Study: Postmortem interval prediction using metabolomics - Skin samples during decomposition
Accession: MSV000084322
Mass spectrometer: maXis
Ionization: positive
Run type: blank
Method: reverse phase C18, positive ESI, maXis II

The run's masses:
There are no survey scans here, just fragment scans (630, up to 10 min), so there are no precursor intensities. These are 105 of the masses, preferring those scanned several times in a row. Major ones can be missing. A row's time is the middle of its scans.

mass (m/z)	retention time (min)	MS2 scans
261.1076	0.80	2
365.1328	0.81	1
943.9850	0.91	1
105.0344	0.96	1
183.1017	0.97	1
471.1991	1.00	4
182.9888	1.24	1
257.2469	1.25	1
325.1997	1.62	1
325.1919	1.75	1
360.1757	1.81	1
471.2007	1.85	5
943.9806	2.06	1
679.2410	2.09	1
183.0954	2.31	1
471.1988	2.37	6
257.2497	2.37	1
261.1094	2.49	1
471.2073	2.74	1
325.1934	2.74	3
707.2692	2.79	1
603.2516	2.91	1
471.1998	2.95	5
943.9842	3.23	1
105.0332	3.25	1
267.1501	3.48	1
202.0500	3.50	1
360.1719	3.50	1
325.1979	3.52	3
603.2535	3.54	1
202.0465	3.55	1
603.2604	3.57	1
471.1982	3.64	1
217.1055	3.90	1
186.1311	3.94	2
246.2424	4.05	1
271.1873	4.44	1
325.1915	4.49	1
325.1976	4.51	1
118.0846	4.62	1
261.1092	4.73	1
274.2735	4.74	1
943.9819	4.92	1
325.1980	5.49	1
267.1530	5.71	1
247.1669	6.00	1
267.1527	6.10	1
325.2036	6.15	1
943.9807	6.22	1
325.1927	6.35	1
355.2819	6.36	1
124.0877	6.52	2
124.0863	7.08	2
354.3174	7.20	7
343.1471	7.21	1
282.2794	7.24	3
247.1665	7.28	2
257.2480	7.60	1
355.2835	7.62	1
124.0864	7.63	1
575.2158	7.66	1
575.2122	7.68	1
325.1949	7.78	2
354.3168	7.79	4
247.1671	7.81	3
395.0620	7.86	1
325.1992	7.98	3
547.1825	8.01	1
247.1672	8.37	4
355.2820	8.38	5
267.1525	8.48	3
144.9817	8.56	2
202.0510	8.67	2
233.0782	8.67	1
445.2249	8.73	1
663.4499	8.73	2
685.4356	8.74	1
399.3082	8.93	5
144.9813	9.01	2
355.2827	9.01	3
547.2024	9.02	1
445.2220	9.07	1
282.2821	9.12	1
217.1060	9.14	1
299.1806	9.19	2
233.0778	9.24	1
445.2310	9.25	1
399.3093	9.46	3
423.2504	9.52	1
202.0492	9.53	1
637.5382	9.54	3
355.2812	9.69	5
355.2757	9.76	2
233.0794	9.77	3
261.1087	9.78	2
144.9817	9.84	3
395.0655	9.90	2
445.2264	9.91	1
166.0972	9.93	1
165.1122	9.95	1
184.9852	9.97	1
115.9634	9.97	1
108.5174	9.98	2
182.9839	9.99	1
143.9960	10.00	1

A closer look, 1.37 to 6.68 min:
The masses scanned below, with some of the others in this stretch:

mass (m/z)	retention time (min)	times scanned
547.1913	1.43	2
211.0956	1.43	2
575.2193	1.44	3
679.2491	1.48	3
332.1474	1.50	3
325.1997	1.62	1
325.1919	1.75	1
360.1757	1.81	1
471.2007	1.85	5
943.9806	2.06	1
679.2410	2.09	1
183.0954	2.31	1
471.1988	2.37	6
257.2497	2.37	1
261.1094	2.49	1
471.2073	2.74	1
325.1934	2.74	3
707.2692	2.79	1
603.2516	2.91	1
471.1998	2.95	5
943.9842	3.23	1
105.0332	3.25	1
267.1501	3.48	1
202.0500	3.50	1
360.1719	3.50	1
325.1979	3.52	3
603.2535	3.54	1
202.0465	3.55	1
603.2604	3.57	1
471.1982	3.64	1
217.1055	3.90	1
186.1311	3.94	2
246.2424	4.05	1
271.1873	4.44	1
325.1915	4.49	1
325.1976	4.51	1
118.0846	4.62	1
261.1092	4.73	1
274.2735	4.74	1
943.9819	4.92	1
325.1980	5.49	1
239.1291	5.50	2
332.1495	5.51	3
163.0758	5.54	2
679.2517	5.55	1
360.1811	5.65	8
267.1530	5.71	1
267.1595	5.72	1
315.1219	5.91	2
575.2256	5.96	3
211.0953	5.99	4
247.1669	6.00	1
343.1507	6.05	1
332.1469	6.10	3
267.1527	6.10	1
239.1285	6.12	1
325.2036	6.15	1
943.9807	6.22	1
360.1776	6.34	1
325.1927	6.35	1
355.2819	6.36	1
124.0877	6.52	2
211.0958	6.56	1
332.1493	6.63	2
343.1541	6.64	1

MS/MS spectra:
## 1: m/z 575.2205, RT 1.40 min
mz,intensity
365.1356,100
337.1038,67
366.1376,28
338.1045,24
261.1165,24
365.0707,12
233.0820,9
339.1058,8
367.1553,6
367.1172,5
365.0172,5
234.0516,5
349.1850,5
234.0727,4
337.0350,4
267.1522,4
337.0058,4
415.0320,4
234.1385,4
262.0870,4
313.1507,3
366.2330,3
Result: Likely formula C31H36O9 ([M+Na]+, ion C31H36NaO9+). A better scan would help confirm this. Confidence 0.74.
Annotated peaks: 233.0820 C13H13O4+

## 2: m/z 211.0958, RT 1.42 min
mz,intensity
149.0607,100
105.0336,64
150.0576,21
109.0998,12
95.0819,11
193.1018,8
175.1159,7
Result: [M+H]+ of C11H14O4, probably 2-(2-Hydroxyethoxy)ethyl benzoate, O=C(OCCOCCO)c1ccccc1. A better scan would help confirm this. Confidence 0.71.
Annotated peaks: 105.0336 C7H5O+ benzoyl | 109.0998 C8H13+ | 149.0607 C9H9O2+
Structure candidates for C11H14O4 [M+H]+, most likely first: 71% 2-(2-Hydroxyethoxy)ethyl benzoate, O=C(OCCOCCO)c1ccccc1 | 29% other

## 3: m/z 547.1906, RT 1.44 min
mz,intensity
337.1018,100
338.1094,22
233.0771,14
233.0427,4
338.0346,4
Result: Formula candidates: C26H31N2O11+ 0.08.

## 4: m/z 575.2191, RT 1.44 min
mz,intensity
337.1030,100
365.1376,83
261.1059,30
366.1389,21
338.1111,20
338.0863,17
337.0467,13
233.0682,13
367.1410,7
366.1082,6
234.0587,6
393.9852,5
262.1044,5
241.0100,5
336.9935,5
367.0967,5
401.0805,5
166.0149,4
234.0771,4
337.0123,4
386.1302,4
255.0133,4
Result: Likely formula C31H36O9 ([M+Na]+, ion C31H36NaO9+). Confidence 0.75.
Annotated peaks: 233.0682 C9H13O7+ | 241.0100 C11H6NaO5+ | 337.1030 C18H18NaO5+ | 401.0805 C18H18NaO9+

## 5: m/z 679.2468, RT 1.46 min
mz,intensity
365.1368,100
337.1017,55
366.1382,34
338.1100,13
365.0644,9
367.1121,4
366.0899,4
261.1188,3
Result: Best ion formula, uncertain: C35H35N8O5S+. A better scan would help confirm this. Confidence 0.65.
Structure candidates for C35H34N8O5S [M+H]+, most likely first: 16% [C-]#[N+]C(=Cc1cc2c(s1)-c1ccc(N(C)CCOC(=O)NCc3ccc(COc4nc(N)nc5nc[nH]c45)cc3)cc1C2(C)C)C(=O)OC | 7% COC(=O)C(C#N)=Cc1cc2c(s1)-c1ccc(N(C)CCOC(=O)NCc3ccc(COc4nc(N)nc5nc[nH]c45)cc3)cc1C2(C)C | 77% other

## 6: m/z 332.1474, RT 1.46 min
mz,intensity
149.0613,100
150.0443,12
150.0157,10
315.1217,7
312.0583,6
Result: Best ion formula, uncertain: C18H22NO5+. Confidence 0.67.
Annotated peaks: 149.0613 C9H9O2+ | 315.1217 C18H19O5+

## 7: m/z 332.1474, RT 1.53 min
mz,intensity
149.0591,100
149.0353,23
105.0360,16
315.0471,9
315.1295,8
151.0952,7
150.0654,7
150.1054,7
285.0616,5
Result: The ion is C18H22NO5+. A better scan would help confirm this. Confidence 0.96.
Annotated peaks: 149.0591 C9H9O2+ | 151.0952 C6H15O4+

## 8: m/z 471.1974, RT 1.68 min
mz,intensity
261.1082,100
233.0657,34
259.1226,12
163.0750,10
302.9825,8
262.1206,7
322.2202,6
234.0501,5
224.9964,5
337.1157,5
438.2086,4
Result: Likely formula C24H32O8 ([M+Na]+, ion C24H32NaO8+). A better scan would help confirm this. Confidence 0.76.
Annotated peaks: 163.0750 C10H11O2+ | 261.1082 C13H18NaO4+

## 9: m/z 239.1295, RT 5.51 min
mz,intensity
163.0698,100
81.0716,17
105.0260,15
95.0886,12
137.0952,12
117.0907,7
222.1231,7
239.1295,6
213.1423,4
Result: The ion is C13H19O4+. A better scan would help confirm this. Much of the strong signal is not assigned to this ion.

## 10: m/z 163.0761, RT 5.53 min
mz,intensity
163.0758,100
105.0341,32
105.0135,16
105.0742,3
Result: Best ion formula, uncertain: C10H11O2+. Confidence 0.52.
Annotated peaks: 105.0341 C7H5O+ | 163.0758 C10H11O2+ (precursor)

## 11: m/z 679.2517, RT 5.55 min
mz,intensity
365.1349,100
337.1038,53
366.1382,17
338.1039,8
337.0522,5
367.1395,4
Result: Likely formula C19H20O5 ([2M+Na]+, ion C38H40NaO10+). This ion alone may not settle the call. Confidence 0.79.

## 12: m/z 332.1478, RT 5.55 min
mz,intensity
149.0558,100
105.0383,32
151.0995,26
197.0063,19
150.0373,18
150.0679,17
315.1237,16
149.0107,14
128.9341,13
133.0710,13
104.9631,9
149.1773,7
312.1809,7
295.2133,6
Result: Best ion formula, uncertain: C18H22NO5+. A better scan would help confirm this. Much of the strong signal is not assigned to this ion.

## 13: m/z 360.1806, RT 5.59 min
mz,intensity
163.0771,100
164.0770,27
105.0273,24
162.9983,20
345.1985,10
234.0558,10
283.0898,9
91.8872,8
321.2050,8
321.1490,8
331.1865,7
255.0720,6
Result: [M+NH4]+ of C20H22O5; a weak lead is Di(propylene glycol) dibenzoate, CC(COCC(C)OC(=O)c1ccccc1)OC(=O)c1ccccc1 or something close to it. A better scan would help confirm this. Confidence 0.60.
Annotated peaks: 163.0771 C10H11O2+
Structure candidates for C20H22O5 [M+NH4]+, most likely first: 26% Di(propylene glycol) dibenzoate, CC(COCC(C)OC(=O)c1ccccc1)OC(=O)c1ccccc1 | 9% 2-(2-benzoyloxypropoxy)propyl benzoate, CC(COC(=O)c1ccccc1)OCC(C)OC(=O)c1ccccc1 | 8% 2-(1-benzoyloxypropan-2-yloxy)propyl benzoate, CC(COC(=O)c1ccccc1)OC(C)COC(=O)c1ccccc1 | 6% 3-(3-benzoyloxypropoxy)propyl benzoate, O=C(OCCCOCCCOC(=O)c1ccccc1)c1ccccc1 | 51% other

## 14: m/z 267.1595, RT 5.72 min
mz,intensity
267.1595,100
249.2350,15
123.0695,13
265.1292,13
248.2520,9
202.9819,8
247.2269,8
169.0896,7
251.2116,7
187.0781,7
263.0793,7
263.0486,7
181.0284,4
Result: Best ion formula, uncertain: C15H23O4+. A better scan would help confirm this.

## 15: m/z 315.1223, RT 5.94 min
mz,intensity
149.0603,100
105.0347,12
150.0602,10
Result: [M+H]+ of C18H18O5, probably Diethylene glycol dibenzoate, O=C(OCCOCCOC(=O)c1ccccc1)c1ccccc1. Confidence 0.84.
Annotated peaks: 105.0347 C7H5O+ benzoyl | 149.0603 C9H9O2+
Structure candidates for C18H18O5 [M+H]+, most likely first: 84% Diethylene glycol dibenzoate, O=C(OCCOCCOC(=O)c1ccccc1)c1ccccc1 | 16% other

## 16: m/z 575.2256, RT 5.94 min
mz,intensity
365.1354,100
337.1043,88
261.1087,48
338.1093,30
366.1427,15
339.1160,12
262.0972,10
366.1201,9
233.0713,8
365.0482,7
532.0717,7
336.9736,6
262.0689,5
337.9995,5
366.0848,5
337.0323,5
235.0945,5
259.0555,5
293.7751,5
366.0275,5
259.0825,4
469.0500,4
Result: Likely formula C31H36O9 ([M+Na]+, ion C31H36NaO9+). A better scan would help confirm this. Confidence 0.74.
Annotated peaks: 259.0825 C11H15O7+ | 261.1087 C13H18NaO4+

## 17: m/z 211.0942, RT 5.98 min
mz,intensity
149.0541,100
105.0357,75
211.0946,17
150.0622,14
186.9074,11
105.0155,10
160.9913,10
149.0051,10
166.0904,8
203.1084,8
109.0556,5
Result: The ion is C11H15O4+. A better scan would help confirm this. Much of the strong signal is not assigned to this ion.

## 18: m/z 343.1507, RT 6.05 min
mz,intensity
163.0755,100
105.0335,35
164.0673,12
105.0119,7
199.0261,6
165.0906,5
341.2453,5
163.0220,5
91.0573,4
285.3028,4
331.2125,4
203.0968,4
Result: Likely Di(propylene glycol) dibenzoate, CC(COCC(C)OC(=O)c1ccccc1)OC(=O)c1ccccc1 or a close isomer (C20H22O5, [M+H]+). Confidence 0.84. Class: Benzene and substituted derivatives.
Annotated peaks: 105.0335 C7H5O+ | 163.0755 C10H11O2+ | 165.0906 C10H13O2+
Structure candidates for C20H22O5 [M+H]+, most likely first: 25% Di(propylene glycol) dibenzoate, CC(COCC(C)OC(=O)c1ccccc1)OC(=O)c1ccccc1 | 10% 2-(2-benzoyloxypropoxy)propyl benzoate, CC(COC(=O)c1ccccc1)OCC(C)OC(=O)c1ccccc1 | 9% 3-(3-benzoyloxypropoxy)propyl benzoate, O=C(OCCCOCCCOC(=O)c1ccccc1)c1ccccc1 | 8% 2-(1-benzoyloxypropan-2-yloxy)propyl benzoate, CC(COC(=O)c1ccccc1)OC(C)COC(=O)c1ccccc1 | 48% other

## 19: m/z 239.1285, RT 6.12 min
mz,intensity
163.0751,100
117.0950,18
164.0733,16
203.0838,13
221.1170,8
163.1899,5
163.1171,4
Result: Best ion formula, uncertain: C13H19O4+. Confidence 0.59.
Annotated peaks: 163.0751 C10H11O2+ | 221.1170 C13H17O3+

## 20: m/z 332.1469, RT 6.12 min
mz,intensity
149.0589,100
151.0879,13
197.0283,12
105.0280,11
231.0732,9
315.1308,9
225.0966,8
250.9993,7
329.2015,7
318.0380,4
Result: The ion is C18H22NO5+. A better scan would help confirm this. Confidence 0.96.
Annotated peaks: 149.0589 C9H9O2+

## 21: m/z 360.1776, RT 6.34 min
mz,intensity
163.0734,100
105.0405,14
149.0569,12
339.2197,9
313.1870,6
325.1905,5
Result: The ion is C20H26NO5+. A better scan would help confirm this. Much of the strong signal is not assigned to this ion.

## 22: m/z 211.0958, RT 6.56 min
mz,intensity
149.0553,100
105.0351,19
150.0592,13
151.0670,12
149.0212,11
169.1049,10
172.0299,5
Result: The ion is C11H15O4+. A better scan would help confirm this. Much of the strong signal is not assigned to this ion.

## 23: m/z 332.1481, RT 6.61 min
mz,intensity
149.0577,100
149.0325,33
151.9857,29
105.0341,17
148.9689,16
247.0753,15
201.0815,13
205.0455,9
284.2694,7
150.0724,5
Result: The ion is C18H22NO5+. A better scan would help confirm this. Much of the strong signal is not assigned to this ion.

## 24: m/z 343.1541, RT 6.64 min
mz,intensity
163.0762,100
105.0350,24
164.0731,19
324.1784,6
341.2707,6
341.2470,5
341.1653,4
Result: [M+H]+ of C20H22O5; best candidate, uncertain: Di(propylene glycol) dibenzoate, CC(COCC(C)OC(=O)c1ccccc1)OC(=O)c1ccccc1. Confidence 0.59. Class: Benzene and substituted derivatives.
Annotated peaks: 105.0350 C7H5O+ | 163.0762 C10H11O2+
Structure candidates for C20H22O5 [M+H]+, most likely first: 59% Di(propylene glycol) dibenzoate, CC(COCC(C)OC(=O)c1ccccc1)OC(=O)c1ccccc1 | 11% 2-(2-benzoyloxypropoxy)propyl benzoate, CC(COC(=O)c1ccccc1)OCC(C)OC(=O)c1ccccc1 | 10% 3-(3-benzoyloxypropoxy)propyl benzoate, O=C(OCCCOCCCOC(=O)c1ccccc1)c1ccccc1 | 9% 2-(1-benzoyloxypropan-2-yloxy)propyl benzoate, CC(COC(=O)c1ccccc1)OC(C)COC(=O)c1ccccc1 | 11% other

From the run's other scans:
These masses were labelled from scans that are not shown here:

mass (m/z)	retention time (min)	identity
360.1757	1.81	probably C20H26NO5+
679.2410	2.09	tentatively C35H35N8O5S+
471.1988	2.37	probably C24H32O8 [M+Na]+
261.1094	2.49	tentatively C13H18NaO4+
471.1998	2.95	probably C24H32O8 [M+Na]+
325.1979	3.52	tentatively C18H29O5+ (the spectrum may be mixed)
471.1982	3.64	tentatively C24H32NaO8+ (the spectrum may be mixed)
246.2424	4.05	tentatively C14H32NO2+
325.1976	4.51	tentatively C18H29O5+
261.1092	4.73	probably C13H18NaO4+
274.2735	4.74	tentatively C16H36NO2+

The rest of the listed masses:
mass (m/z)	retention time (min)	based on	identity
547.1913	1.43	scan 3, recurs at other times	no label (perhaps background, or a peak's tail)
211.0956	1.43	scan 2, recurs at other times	likely 2-(2-Hydroxyethoxy)ethyl benzoate, C11H14O4 [M+H]+, usually a lab contaminant (perhaps background, or a peak's tail)
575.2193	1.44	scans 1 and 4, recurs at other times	probably C31H36O9 [M+Na]+ (perhaps background, or a peak's tail)
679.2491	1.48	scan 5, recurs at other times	tentatively C35H35N8O5S+ (perhaps background, or a peak's tail)
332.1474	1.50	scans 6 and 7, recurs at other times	tentatively C18H22NO5+ (perhaps background, or a peak's tail)
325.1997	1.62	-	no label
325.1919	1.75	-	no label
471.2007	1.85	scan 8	probably C24H32O8 [M+Na]+
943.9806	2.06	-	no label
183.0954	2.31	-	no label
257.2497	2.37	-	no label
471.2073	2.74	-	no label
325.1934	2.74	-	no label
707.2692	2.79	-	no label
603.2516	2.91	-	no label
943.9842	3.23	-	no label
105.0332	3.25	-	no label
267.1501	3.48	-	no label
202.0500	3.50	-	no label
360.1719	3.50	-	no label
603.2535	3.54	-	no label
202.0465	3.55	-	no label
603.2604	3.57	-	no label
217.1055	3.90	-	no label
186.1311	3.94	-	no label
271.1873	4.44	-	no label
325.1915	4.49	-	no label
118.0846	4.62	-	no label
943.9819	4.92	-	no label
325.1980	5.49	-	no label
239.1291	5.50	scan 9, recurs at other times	probably C13H19O4+ (the spectrum may be mixed) (perhaps background, or a peak's tail)
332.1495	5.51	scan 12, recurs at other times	tentatively C18H22NO5+ (the spectrum may be mixed) (perhaps background, or a peak's tail)
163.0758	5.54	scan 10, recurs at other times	tentatively C10H11O2+ (perhaps background, or a peak's tail)
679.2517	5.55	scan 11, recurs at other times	probably C19H20O5 [2M+Na]+ (perhaps background, or a peak's tail)
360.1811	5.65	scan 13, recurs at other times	tentatively Di(propylene glycol) dibenzoate or an isomer, C20H22O5 [M+NH4]+, usually a lab contaminant (perhaps background, or a peak's tail)
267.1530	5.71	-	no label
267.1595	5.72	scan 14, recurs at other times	tentatively C15H23O4+ (perhaps background, or a peak's tail)
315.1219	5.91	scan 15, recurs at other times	likely Diethylene glycol dibenzoate, C18H18O5 [M+H]+, usually a lab contaminant (perhaps background, or a peak's tail)
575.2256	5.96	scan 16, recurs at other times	probably C31H36O9 [M+Na]+ (perhaps background, or a peak's tail)
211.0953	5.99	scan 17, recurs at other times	probably C11H15O4+ (the spectrum may be mixed) (perhaps background, or a peak's tail)
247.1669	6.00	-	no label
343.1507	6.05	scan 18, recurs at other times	likely Di(propylene glycol) dibenzoate or an isomer, C20H22O5 [M+H]+, usually a lab contaminant (perhaps background, or a peak's tail)
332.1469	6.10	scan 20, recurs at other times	probably C18H22NO5+ (perhaps background, or a peak's tail)
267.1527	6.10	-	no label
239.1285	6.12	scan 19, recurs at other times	tentatively C13H19O4+ (perhaps background, or a peak's tail)
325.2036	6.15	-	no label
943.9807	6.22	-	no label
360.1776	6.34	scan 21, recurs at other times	probably C20H26NO5+ (the spectrum may be mixed) (perhaps background, or a peak's tail)
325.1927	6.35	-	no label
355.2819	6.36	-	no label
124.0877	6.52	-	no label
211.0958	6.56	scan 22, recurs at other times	probably C11H15O4+ (the spectrum may be mixed) (perhaps background, or a peak's tail)
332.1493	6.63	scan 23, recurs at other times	probably C18H22NO5+ (the spectrum may be mixed) (perhaps background, or a peak's tail)
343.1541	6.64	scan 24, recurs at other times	tentatively Di(propylene glycol) dibenzoate, C20H22O5 [M+H]+, usually a lab contaminant (perhaps background, or a peak's tail)